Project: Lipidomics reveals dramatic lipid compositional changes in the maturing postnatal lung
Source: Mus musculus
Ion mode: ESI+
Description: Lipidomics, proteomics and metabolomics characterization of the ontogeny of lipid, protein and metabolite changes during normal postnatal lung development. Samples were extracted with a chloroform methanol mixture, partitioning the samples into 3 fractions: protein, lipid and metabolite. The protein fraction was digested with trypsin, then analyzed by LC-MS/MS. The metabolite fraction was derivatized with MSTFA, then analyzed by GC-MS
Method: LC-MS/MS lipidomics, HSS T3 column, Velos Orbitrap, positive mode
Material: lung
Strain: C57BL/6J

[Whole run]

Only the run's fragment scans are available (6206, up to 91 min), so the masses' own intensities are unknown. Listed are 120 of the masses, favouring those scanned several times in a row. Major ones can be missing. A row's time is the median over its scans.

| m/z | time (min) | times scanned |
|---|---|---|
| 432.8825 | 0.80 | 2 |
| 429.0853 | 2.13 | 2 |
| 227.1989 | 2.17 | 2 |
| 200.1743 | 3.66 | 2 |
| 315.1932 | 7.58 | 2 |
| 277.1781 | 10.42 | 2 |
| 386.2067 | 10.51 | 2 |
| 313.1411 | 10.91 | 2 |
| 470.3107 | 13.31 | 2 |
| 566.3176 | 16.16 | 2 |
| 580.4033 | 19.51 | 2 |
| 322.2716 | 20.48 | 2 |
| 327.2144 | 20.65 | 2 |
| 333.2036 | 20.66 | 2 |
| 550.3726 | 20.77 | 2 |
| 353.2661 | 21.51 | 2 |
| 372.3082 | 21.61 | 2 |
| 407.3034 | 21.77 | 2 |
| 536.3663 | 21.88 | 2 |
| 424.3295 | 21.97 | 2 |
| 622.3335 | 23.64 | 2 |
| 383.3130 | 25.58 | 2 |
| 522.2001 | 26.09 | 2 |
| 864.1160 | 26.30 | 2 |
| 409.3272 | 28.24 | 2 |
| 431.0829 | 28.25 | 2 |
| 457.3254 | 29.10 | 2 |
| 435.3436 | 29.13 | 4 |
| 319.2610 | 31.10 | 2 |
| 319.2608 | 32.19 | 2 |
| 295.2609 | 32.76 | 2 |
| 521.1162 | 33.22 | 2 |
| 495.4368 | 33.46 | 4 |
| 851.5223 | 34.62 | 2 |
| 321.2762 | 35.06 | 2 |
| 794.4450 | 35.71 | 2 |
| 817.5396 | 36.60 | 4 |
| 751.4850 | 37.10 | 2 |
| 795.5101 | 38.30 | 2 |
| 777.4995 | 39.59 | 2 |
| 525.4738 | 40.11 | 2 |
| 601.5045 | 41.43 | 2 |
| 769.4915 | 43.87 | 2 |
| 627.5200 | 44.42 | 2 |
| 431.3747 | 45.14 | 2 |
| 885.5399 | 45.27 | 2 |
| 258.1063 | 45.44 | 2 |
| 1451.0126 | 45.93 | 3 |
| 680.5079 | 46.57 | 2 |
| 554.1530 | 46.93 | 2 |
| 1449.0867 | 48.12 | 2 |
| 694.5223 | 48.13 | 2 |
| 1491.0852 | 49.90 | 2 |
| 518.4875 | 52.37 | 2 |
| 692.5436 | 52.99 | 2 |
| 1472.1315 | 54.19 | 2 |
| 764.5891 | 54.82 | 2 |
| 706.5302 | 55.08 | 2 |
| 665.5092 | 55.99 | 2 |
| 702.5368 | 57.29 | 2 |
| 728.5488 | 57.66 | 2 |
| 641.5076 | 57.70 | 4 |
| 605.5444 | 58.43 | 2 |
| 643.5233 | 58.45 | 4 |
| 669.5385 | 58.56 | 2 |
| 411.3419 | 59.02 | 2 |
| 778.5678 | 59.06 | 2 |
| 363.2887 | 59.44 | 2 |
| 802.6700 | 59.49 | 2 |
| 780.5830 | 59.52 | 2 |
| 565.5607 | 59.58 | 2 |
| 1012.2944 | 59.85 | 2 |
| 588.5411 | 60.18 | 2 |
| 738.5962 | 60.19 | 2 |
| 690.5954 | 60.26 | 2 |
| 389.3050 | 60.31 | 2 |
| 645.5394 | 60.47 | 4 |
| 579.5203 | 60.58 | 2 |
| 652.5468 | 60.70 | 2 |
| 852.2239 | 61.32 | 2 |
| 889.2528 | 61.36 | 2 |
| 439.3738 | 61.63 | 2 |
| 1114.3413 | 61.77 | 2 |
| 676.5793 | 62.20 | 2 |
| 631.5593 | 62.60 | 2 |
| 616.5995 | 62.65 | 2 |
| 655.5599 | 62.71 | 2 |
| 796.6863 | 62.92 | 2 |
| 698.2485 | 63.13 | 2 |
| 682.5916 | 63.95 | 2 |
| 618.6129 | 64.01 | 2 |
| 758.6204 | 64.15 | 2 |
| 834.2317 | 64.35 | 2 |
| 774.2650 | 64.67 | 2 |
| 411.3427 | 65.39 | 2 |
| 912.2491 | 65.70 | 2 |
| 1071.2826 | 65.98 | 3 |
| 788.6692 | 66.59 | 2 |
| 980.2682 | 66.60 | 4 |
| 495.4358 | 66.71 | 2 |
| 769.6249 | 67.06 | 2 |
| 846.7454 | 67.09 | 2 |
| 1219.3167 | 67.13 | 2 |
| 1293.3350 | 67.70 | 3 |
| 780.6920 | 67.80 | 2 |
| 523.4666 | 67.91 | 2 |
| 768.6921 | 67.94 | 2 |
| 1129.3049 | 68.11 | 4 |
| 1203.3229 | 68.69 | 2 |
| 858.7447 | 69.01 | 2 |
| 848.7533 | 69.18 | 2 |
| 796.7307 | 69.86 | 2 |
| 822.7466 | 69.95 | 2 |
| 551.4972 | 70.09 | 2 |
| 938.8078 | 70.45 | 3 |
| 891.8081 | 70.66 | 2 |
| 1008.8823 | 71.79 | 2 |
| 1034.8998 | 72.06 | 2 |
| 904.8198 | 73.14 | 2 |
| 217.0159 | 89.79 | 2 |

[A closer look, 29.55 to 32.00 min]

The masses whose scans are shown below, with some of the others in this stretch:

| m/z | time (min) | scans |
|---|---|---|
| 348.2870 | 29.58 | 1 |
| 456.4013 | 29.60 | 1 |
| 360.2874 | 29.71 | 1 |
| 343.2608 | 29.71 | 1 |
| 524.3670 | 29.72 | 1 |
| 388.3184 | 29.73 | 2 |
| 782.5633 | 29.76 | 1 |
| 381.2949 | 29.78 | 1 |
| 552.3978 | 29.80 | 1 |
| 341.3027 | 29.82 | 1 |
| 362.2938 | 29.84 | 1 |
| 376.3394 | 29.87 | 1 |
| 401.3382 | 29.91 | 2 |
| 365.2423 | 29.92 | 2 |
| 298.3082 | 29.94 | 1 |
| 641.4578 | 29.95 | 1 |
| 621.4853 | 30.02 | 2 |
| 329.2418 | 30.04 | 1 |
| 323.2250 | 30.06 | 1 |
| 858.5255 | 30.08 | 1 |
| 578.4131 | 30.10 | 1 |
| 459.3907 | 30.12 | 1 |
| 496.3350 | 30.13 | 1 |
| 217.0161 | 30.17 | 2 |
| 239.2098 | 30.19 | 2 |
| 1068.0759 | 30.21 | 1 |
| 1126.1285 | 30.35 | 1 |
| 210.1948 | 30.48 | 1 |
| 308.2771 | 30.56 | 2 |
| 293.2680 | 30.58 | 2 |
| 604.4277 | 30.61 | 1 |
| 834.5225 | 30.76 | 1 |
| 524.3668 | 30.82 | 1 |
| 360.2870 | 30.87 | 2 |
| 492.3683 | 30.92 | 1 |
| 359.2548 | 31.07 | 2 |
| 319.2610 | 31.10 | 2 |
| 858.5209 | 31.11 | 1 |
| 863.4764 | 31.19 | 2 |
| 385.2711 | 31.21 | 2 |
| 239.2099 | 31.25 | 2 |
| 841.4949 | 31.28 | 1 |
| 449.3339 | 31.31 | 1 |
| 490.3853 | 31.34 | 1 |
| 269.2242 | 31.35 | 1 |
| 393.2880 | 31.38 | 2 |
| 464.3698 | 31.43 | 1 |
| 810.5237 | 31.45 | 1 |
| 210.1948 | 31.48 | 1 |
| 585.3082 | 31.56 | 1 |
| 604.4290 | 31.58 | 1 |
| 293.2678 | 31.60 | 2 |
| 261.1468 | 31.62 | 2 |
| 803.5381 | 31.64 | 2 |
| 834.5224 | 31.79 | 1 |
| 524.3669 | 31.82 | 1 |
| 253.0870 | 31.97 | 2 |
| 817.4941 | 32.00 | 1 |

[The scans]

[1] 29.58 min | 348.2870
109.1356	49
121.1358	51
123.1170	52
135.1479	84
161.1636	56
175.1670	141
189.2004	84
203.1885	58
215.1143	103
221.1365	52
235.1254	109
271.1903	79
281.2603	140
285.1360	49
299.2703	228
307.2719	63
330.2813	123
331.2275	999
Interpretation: Ion formula probably C22H38NO2+. Much of the strong signal is not assigned to this ion.

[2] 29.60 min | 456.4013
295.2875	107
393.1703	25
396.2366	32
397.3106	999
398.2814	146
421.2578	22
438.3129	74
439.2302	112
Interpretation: Ion formula C27H54NO4+; adduct and structure open. This scan alone may not settle the call. Much of the strong signal is not assigned to this ion.

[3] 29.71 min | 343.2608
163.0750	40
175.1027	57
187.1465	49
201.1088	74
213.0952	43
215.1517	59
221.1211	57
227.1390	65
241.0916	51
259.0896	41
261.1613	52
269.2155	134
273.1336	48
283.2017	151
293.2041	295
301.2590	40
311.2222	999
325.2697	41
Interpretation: Ion formula C23H35O2+; adduct and structure open. This scan alone may not settle the call. Much of the strong signal is not assigned to this ion.

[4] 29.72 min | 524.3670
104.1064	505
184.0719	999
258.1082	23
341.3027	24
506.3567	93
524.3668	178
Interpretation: Lipid: LPC 18:0 (C26H54NO7P, [M+H]+).
Peak assignments:
104.1064 C5H14NO+
184.0719 C5H15NO4P+
506.3567 C26H53NO6P+ (loss of H2O)
524.3668 C26H55NO7P+ precursor

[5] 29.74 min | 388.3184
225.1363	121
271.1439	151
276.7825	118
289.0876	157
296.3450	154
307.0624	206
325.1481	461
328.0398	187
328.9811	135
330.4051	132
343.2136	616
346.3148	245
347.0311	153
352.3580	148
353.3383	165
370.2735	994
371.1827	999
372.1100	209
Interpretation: Ion formula probably C25H42NO2+. Much of the strong signal is not assigned to this ion.

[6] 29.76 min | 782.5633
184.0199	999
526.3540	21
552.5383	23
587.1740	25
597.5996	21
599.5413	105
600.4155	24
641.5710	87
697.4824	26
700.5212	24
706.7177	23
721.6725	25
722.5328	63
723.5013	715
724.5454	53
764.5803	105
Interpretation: Ion formula probably C44H81NO8P+.

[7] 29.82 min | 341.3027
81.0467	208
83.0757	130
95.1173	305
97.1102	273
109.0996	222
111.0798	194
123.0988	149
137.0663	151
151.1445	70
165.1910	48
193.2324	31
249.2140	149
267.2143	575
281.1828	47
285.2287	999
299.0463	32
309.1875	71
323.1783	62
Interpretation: Ion formula probably C21H41O3+. This scan alone may not settle the call. Much of the strong signal is not assigned to this ion.

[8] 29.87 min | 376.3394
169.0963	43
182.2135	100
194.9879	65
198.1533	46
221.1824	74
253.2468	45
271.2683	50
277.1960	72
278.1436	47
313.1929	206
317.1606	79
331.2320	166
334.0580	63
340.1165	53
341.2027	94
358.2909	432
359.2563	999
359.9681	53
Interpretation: Ion formula probably C21H46NO4+. This scan alone may not settle the call. Much of the strong signal is not assigned to this ion.

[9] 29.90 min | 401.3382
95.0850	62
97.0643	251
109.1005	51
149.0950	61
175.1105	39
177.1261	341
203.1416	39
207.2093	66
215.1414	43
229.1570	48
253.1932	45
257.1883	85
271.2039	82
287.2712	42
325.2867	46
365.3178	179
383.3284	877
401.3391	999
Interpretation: Level 3: C27H44O2 | [M+H]+ | 7-alpha-hydroxy-4-cholesten-3-one or isomer | C1=C2CC(O)C3C(CCC4(C)C(C(C)CCCC(C)C)CCC34)C2(C)CCC1=O The spectrum does not separate it from 7alpha-Hydroxy-4-cholesten-3-one (CC(C)CCCC(C)C1CCC2C3C(O)C=C4CC(=O)CCC4(C)C3CCC12C). (Lipids and lipid-like molecules > Steroids and steroid derivatives).
Peak assignments:
95.0850 C7H11+
97.0643 C6H9O+
109.1005 C8H13+
149.0950 C10H13O+
175.1105 C12H15O+
177.1261 C12H17O+
203.1416 C14H19O+
207.2093 C15H27+
229.1570 C16H21O+
257.1883 C18H25O+
271.2039 C19H27O+
287.2712 C21H35+
325.2867 C24H37+ (loss of C3H8O2)
365.3178 C27H41+ (loss of 2 H2O)
383.3284 C27H43O+ (loss of H2O)
401.3391 C27H45O2+ precursor

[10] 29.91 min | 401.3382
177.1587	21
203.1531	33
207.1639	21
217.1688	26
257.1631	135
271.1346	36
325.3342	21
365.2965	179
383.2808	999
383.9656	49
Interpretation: Ion formula C27H45O2+; adduct and structure open. This scan alone may not settle the call. Much of the strong signal is not assigned to this ion.

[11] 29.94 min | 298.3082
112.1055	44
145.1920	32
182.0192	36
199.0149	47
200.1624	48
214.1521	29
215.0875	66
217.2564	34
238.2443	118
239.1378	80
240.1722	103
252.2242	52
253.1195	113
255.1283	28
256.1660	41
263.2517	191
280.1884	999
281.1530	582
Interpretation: Ion formula probably C19H40NO+. Much of the strong signal is not assigned to this ion.

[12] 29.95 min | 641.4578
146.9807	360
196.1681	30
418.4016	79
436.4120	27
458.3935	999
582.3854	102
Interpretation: Ion C33H67N2NaO6P+, likely [M+Na]+ of C33H67N2O6P; structure open. Likely class: Sphingolipids.
Peak assignments:
146.9807 C2H5NaO4P+
458.3935 C28H53NNaO2+
582.3854 C30H58NNaO6P+ (loss of C3H9N)

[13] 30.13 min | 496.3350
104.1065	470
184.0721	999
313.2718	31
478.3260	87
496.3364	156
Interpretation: Fragments are those of a lysophosphatidylcholine. Mass fits LPC 16:0, C24H50NO7P, as [M+H]+.
Peak assignments:
104.1065 C5H14NO+
184.0721 C5H15NO4P+
478.3260 C24H49NO6P+ (loss of H2O)
496.3364 C24H51NO7P+ precursor

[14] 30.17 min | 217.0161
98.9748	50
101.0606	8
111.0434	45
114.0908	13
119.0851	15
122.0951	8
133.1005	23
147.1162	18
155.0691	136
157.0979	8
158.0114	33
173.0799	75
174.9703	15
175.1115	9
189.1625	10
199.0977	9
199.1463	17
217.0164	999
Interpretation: Precursor loses C3H6 to 174.9703. No formula scored well. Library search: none.

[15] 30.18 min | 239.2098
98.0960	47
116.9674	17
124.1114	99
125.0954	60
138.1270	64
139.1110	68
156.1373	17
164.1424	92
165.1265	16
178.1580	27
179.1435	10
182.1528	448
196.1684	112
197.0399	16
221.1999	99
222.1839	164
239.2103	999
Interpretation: Ion C14H27N2O+, likely [M+H]+ of C14H26N2O; structure open.
Peak assignments:
98.0960 C6H12N+
124.1114 C8H14N+
125.0954 C8H13O+
138.1270 C9H16N+
139.1110 C9H15O+
164.1424 C11H18N+ (loss of C3H9NO)
178.1580 C12H20N+ (loss of C2H7NO)
182.1528 C11H20NO+ (loss of C3H7N)
196.1684 C12H22NO+ (loss of C2H5N)
221.1999 C14H25N2+ (loss of H2O)
222.1839 C14H24NO+ (loss of NH3)
239.2103 C14H27N2O+ precursor

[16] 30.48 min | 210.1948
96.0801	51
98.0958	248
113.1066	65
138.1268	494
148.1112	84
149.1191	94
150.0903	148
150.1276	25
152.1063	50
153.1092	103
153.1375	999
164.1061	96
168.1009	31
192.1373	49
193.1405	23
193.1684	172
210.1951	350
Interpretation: Ion C12H24N3+, likely [M+H]+ of C12H23N3; structure open.
Peak assignments:
96.0801 C6H10N+
98.0958 C6H12N+
113.1066 C6H13N2+ (loss of C6H11N)
138.1268 C9H16N+ (loss of C3H8N2)
153.1375 C9H17N2+ (loss of C3H7N)
193.1684 C12H21N2+ (loss of NH3)
210.1951 C12H24N3+ precursor

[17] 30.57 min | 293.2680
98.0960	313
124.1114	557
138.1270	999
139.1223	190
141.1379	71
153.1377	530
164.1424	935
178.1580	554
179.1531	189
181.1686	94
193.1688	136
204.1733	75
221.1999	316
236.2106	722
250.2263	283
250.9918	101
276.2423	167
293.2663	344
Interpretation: Ion C17H33N4+, likely [M+H]+ of C17H32N4; structure open.
Peak assignments:
98.0960 C6H12N+
124.1114 C8H14N+
138.1270 C9H16N+
139.1223 C8H15N2+
141.1379 C8H17N2+
153.1377 C9H17N2+
164.1424 C11H18N+
178.1580 C12H20N+
179.1531 C11H19N2+
181.1686 C11H21N2+
193.1688 C12H21N2+
204.1733 C14H22N+ (loss of C3H11N3)
221.1999 C14H25N2+ (loss of C3H8N2)
236.2106 C14H26N3+ (loss of C3H7N)
250.2263 C15H28N3+ (loss of C2H5N)
276.2423 C17H30N3+ (loss of NH3)
293.2663 C17H33N4+ precursor

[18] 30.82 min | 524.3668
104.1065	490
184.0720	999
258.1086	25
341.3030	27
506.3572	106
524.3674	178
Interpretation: Level 3: LPC 18:0 | C26H54NO7P | [M+H]+. The spectrum gives chain length, not branching or attachment site.
Peak assignments:
104.1065 C5H14NO+
184.0720 C5H15NO4P+
506.3572 C26H53NO6P+ (loss of H2O)
524.3674 C26H55NO7P+ precursor

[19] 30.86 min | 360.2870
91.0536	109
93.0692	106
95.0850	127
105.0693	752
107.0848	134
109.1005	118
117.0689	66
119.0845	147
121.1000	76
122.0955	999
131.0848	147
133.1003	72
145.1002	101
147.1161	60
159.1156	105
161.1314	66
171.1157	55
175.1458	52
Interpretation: Ion formula C23H38NO2+; adduct and structure open.
Peak assignments:
91.0536 C7H7+
93.0692 C7H9+
95.0850 C7H11+
105.0693 C8H9+
107.0848 C8H11+
109.1005 C8H13+
117.0689 C9H9+
119.0845 C9H11+
121.1000 C9H13+
122.0955 C8H12N+
131.0848 C10H11+
133.1003 C10H13+
145.1002 C11H13+
147.1161 C11H15+
159.1156 C12H15+
161.1314 C12H17+
171.1157 C13H15+

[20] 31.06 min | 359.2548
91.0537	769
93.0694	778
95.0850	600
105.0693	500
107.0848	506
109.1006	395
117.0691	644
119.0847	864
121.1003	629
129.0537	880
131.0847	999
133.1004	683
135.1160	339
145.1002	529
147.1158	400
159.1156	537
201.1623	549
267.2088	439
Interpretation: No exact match. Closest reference: FA 20:4;O ([M+H-H2O]+ 303.2319), shifted by +56.0262 (+C3H4O). Ion formula C23H35O3+. The link is tentative.
Peak assignments:
91.0537 C7H7+
93.0694 C7H9+
95.0850 C7H11+
105.0693 C8H9+
107.0848 C8H11+
109.1006 C8H13+
117.0691 C9H9+
119.0847 C9H11+
121.1003 C9H13+
131.0847 C10H11+
133.1004 C10H13+
135.1160 C10H15+
145.1002 C11H13+
147.1158 C11H15+
159.1156 C12H15+
201.1623 C15H21+
267.2088 C20H27+ (loss of C3H8O3)

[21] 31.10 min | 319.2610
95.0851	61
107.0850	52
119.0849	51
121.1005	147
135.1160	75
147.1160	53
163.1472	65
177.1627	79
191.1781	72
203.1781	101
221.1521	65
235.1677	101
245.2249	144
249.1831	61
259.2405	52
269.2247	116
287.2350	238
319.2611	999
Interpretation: C21H34O2, seen as [M+H]+: FA 20:4 methyl ester. The chain is known only by its carbons and double bonds. Belongs to fatty acid ester.
Peak assignments:
95.0851 C7H11+
107.0850 C8H11+
119.0849 C9H11+
121.1005 C9H13+
135.1160 C10H15+
147.1160 C11H15+
163.1472 C12H19+
177.1627 C13H21+
191.1781 C14H23+
203.1781 C15H23+
221.1521 C14H21O2+ (loss of C7H14)
235.1677 C15H23O2+ (loss of C6H12)
245.2249 C18H29+ (loss of C3H6O2)
249.1831 C16H25O2+ (loss of C5H10)
259.2405 C19H31+ (loss of C2H4O2)
269.2247 C20H29+
287.2350 C20H31O+ (loss of CH4O)
319.2611 C21H35O2+ precursor

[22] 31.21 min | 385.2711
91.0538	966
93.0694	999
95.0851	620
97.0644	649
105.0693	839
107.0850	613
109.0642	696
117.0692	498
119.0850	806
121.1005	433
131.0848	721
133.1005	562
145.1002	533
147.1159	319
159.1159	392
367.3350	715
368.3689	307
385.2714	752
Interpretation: Ion formula C25H37O3+; adduct and structure open.
Peak assignments:
91.0538 C7H7+
93.0694 C7H9+
95.0851 C7H11+
97.0644 C6H9O+
105.0693 C8H9+
107.0850 C8H11+
109.0642 C7H9O+
117.0692 C9H9+
119.0850 C9H11+
121.1005 C9H13+
131.0848 C10H11+
133.1005 C10H13+
145.1002 C11H13+
147.1159 C11H15+
159.1159 C12H15+
385.2714 C25H37O3+ precursor

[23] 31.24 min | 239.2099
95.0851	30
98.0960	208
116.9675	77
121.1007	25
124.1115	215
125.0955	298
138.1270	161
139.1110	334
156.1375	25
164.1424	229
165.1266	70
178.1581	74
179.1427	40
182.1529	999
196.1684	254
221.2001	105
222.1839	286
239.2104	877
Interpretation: Ion C14H27N2O+, likely [M+H]+ of C14H26N2O; structure open.
Peak assignments:
98.0960 C6H12N+
124.1115 C8H14N+
125.0955 C8H13O+
138.1270 C9H16N+
139.1110 C9H15O+
164.1424 C11H18N+ (loss of C3H9NO)
165.1266 C11H17O+ (loss of C3H10N2)
178.1581 C12H20N+ (loss of C2H7NO)
179.1427 C12H19O+ (loss of C2H8N2)
182.1529 C11H20NO+ (loss of C3H7N)
196.1684 C12H22NO+ (loss of C2H5N)
221.2001 C14H25N2+ (loss of H2O)
222.1839 C14H24NO+ (loss of NH3)
239.2104 C14H27N2O+ precursor

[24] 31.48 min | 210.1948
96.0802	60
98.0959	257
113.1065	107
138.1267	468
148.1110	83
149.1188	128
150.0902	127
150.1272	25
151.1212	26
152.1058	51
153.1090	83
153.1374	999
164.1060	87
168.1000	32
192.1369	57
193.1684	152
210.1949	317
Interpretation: Ion C12H24N3+, likely [M+H]+ of C12H23N3; structure open.
Peak assignments:
96.0802 C6H10N+
98.0959 C6H12N+
113.1065 C6H13N2+ (loss of C6H11N)
138.1267 C9H16N+ (loss of C3H8N2)
149.1188 C10H15N+•
153.1374 C9H17N2+ (loss of C3H7N)
193.1684 C12H21N2+ (loss of NH3)
210.1949 C12H24N3+ precursor

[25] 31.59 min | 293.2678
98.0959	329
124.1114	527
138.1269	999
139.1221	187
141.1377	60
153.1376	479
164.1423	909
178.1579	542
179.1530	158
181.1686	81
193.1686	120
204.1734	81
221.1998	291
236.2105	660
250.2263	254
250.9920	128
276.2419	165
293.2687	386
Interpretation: Ion C17H33N4+, likely [M+H]+ of C17H32N4; structure open.
Peak assignments:
98.0959 C6H12N+
124.1114 C8H14N+
138.1269 C9H16N+
139.1221 C8H15N2+
141.1377 C8H17N2+
153.1376 C9H17N2+
164.1423 C11H18N+
178.1579 C12H20N+
179.1530 C11H19N2+
181.1686 C11H21N2+
193.1686 C12H21N2+
204.1734 C14H22N+ (loss of C3H11N3)
221.1998 C14H25N2+ (loss of C3H8N2)
236.2105 C14H26N3+ (loss of C3H7N)
250.2263 C15H28N3+ (loss of C2H5N)
276.2419 C17H30N3+ (loss of NH3)
293.2687 C17H33N4+ precursor

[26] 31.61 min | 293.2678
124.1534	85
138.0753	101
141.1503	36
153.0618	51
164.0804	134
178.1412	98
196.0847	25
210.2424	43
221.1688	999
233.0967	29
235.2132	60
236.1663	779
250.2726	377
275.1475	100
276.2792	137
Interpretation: Ion formula C17H33N4+; adduct and structure open. This scan alone may not settle the call. Much of the strong signal is not assigned to this ion.

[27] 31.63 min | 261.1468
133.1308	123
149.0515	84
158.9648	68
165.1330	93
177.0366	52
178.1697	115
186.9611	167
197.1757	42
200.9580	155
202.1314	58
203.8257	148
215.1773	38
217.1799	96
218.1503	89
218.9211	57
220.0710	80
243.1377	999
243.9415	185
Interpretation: Ion formula probably C16H21O3+.
Peak assignments:
243.1377 C16H19O2+ (loss of H2O)

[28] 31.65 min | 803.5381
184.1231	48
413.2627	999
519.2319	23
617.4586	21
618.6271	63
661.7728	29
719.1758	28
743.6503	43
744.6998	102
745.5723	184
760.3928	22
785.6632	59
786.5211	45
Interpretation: Ion formula probably C48H76NaO8+.
Peak assignments:
413.2627 C24H38NaO4+

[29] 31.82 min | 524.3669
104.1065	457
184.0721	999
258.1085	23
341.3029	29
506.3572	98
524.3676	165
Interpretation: Lipid: LPC 18:0 (C26H54NO7P, [M+H]+). Branching and the place of the chain on the backbone are not determined.
Peak assignments:
104.1065 C5H14NO+
184.0721 C5H15NO4P+
506.3572 C26H53NO6P+ (loss of H2O)
524.3676 C26H55NO7P+ precursor

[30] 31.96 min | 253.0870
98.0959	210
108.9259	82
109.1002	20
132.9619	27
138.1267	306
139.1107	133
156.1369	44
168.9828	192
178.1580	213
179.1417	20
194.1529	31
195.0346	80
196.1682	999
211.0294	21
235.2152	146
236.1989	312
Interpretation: No formula scored well. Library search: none.

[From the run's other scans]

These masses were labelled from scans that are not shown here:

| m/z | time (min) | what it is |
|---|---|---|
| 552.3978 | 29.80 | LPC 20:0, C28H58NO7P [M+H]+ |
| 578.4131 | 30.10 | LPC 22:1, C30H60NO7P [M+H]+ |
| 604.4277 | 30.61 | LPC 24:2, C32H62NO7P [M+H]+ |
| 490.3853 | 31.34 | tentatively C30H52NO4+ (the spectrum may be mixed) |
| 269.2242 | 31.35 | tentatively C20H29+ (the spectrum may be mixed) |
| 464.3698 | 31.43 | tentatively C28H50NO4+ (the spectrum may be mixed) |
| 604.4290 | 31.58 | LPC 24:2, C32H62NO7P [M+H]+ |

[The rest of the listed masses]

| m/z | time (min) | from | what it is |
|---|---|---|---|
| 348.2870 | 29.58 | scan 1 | tentatively C22H38NO2+ (the spectrum may be mixed) |
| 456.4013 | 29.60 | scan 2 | probably C27H54NO4+ (the spectrum may be mixed) |
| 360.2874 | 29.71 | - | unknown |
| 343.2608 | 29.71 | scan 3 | probably C23H35O2+ (the spectrum may be mixed) |
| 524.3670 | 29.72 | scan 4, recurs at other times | LPC 18:0, C26H54NO7P [M+H]+ (perhaps background, or a peak's tail) |
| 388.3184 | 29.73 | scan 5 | tentatively C25H42NO2+ (the spectrum may be mixed) |
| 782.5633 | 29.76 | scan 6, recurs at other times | tentatively C44H81NO8P+ (perhaps background, or a peak's tail) |
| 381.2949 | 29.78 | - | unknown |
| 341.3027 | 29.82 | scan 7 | tentatively C21H41O3+ (the spectrum may be mixed) |
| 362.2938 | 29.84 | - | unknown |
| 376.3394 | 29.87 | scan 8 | tentatively C21H46NO4+ (the spectrum may be mixed) |
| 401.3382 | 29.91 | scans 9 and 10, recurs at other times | tentatively 7-alpha-hydroxy-4-cholesten-3-one or an isomer, C27H44O2 [M+H]+ (perhaps background, or a peak's tail) |
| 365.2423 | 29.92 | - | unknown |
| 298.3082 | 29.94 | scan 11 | tentatively C19H40NO+ (the spectrum may be mixed) |
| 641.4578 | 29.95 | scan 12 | probably C33H67N2O6P [M+Na]+ |
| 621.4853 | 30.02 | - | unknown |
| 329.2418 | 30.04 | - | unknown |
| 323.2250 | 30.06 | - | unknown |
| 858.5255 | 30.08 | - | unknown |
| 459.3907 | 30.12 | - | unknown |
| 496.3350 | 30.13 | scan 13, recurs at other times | LPC 16:0, C24H50NO7P [M+H]+ (perhaps background, or a peak's tail) |
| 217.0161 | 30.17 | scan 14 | unknown |
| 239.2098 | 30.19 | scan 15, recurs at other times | probably C14H26N2O [M+H]+ (perhaps background, or a peak's tail) |
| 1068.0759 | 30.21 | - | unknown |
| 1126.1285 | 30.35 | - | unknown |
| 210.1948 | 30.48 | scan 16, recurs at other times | probably C12H23N3 [M+H]+ (perhaps background, or a peak's tail) |
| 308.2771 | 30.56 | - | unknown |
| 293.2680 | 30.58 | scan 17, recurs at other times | probably C17H32N4 [M+H]+ (perhaps background, or a peak's tail) |
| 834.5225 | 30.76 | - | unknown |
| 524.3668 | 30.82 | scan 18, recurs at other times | LPC 18:0, C26H54NO7P [M+H]+ (perhaps background, or a peak's tail) |
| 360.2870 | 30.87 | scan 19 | C23H38NO2+ |
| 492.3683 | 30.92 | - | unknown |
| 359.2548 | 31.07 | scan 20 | C23H35O3+ |
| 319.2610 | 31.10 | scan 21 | putatively FA 20:4 methyl ester, C21H34O2 [M+H]+ |
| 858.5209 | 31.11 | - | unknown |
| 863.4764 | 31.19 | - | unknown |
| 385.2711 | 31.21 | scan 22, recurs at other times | C25H37O3+ (perhaps background, or a peak's tail) |
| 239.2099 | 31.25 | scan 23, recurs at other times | probably C14H26N2O [M+H]+ (perhaps background, or a peak's tail) |
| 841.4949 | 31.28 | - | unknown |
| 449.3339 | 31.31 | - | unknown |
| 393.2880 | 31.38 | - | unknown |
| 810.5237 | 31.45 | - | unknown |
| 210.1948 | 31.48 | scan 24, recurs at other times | probably C12H23N3 [M+H]+ (perhaps background, or a peak's tail) |
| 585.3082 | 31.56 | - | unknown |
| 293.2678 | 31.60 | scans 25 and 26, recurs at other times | probably C17H32N4 [M+H]+ (perhaps background, or a peak's tail) |
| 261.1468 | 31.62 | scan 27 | tentatively C16H21O3+ |
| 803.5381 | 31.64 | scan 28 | tentatively C48H76NaO8+ |
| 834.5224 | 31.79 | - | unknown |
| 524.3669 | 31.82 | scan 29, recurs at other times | LPC 18:0, C26H54NO7P [M+H]+ (perhaps background, or a peak's tail) |
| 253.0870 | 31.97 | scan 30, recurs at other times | unknown (perhaps background, or a peak's tail) |
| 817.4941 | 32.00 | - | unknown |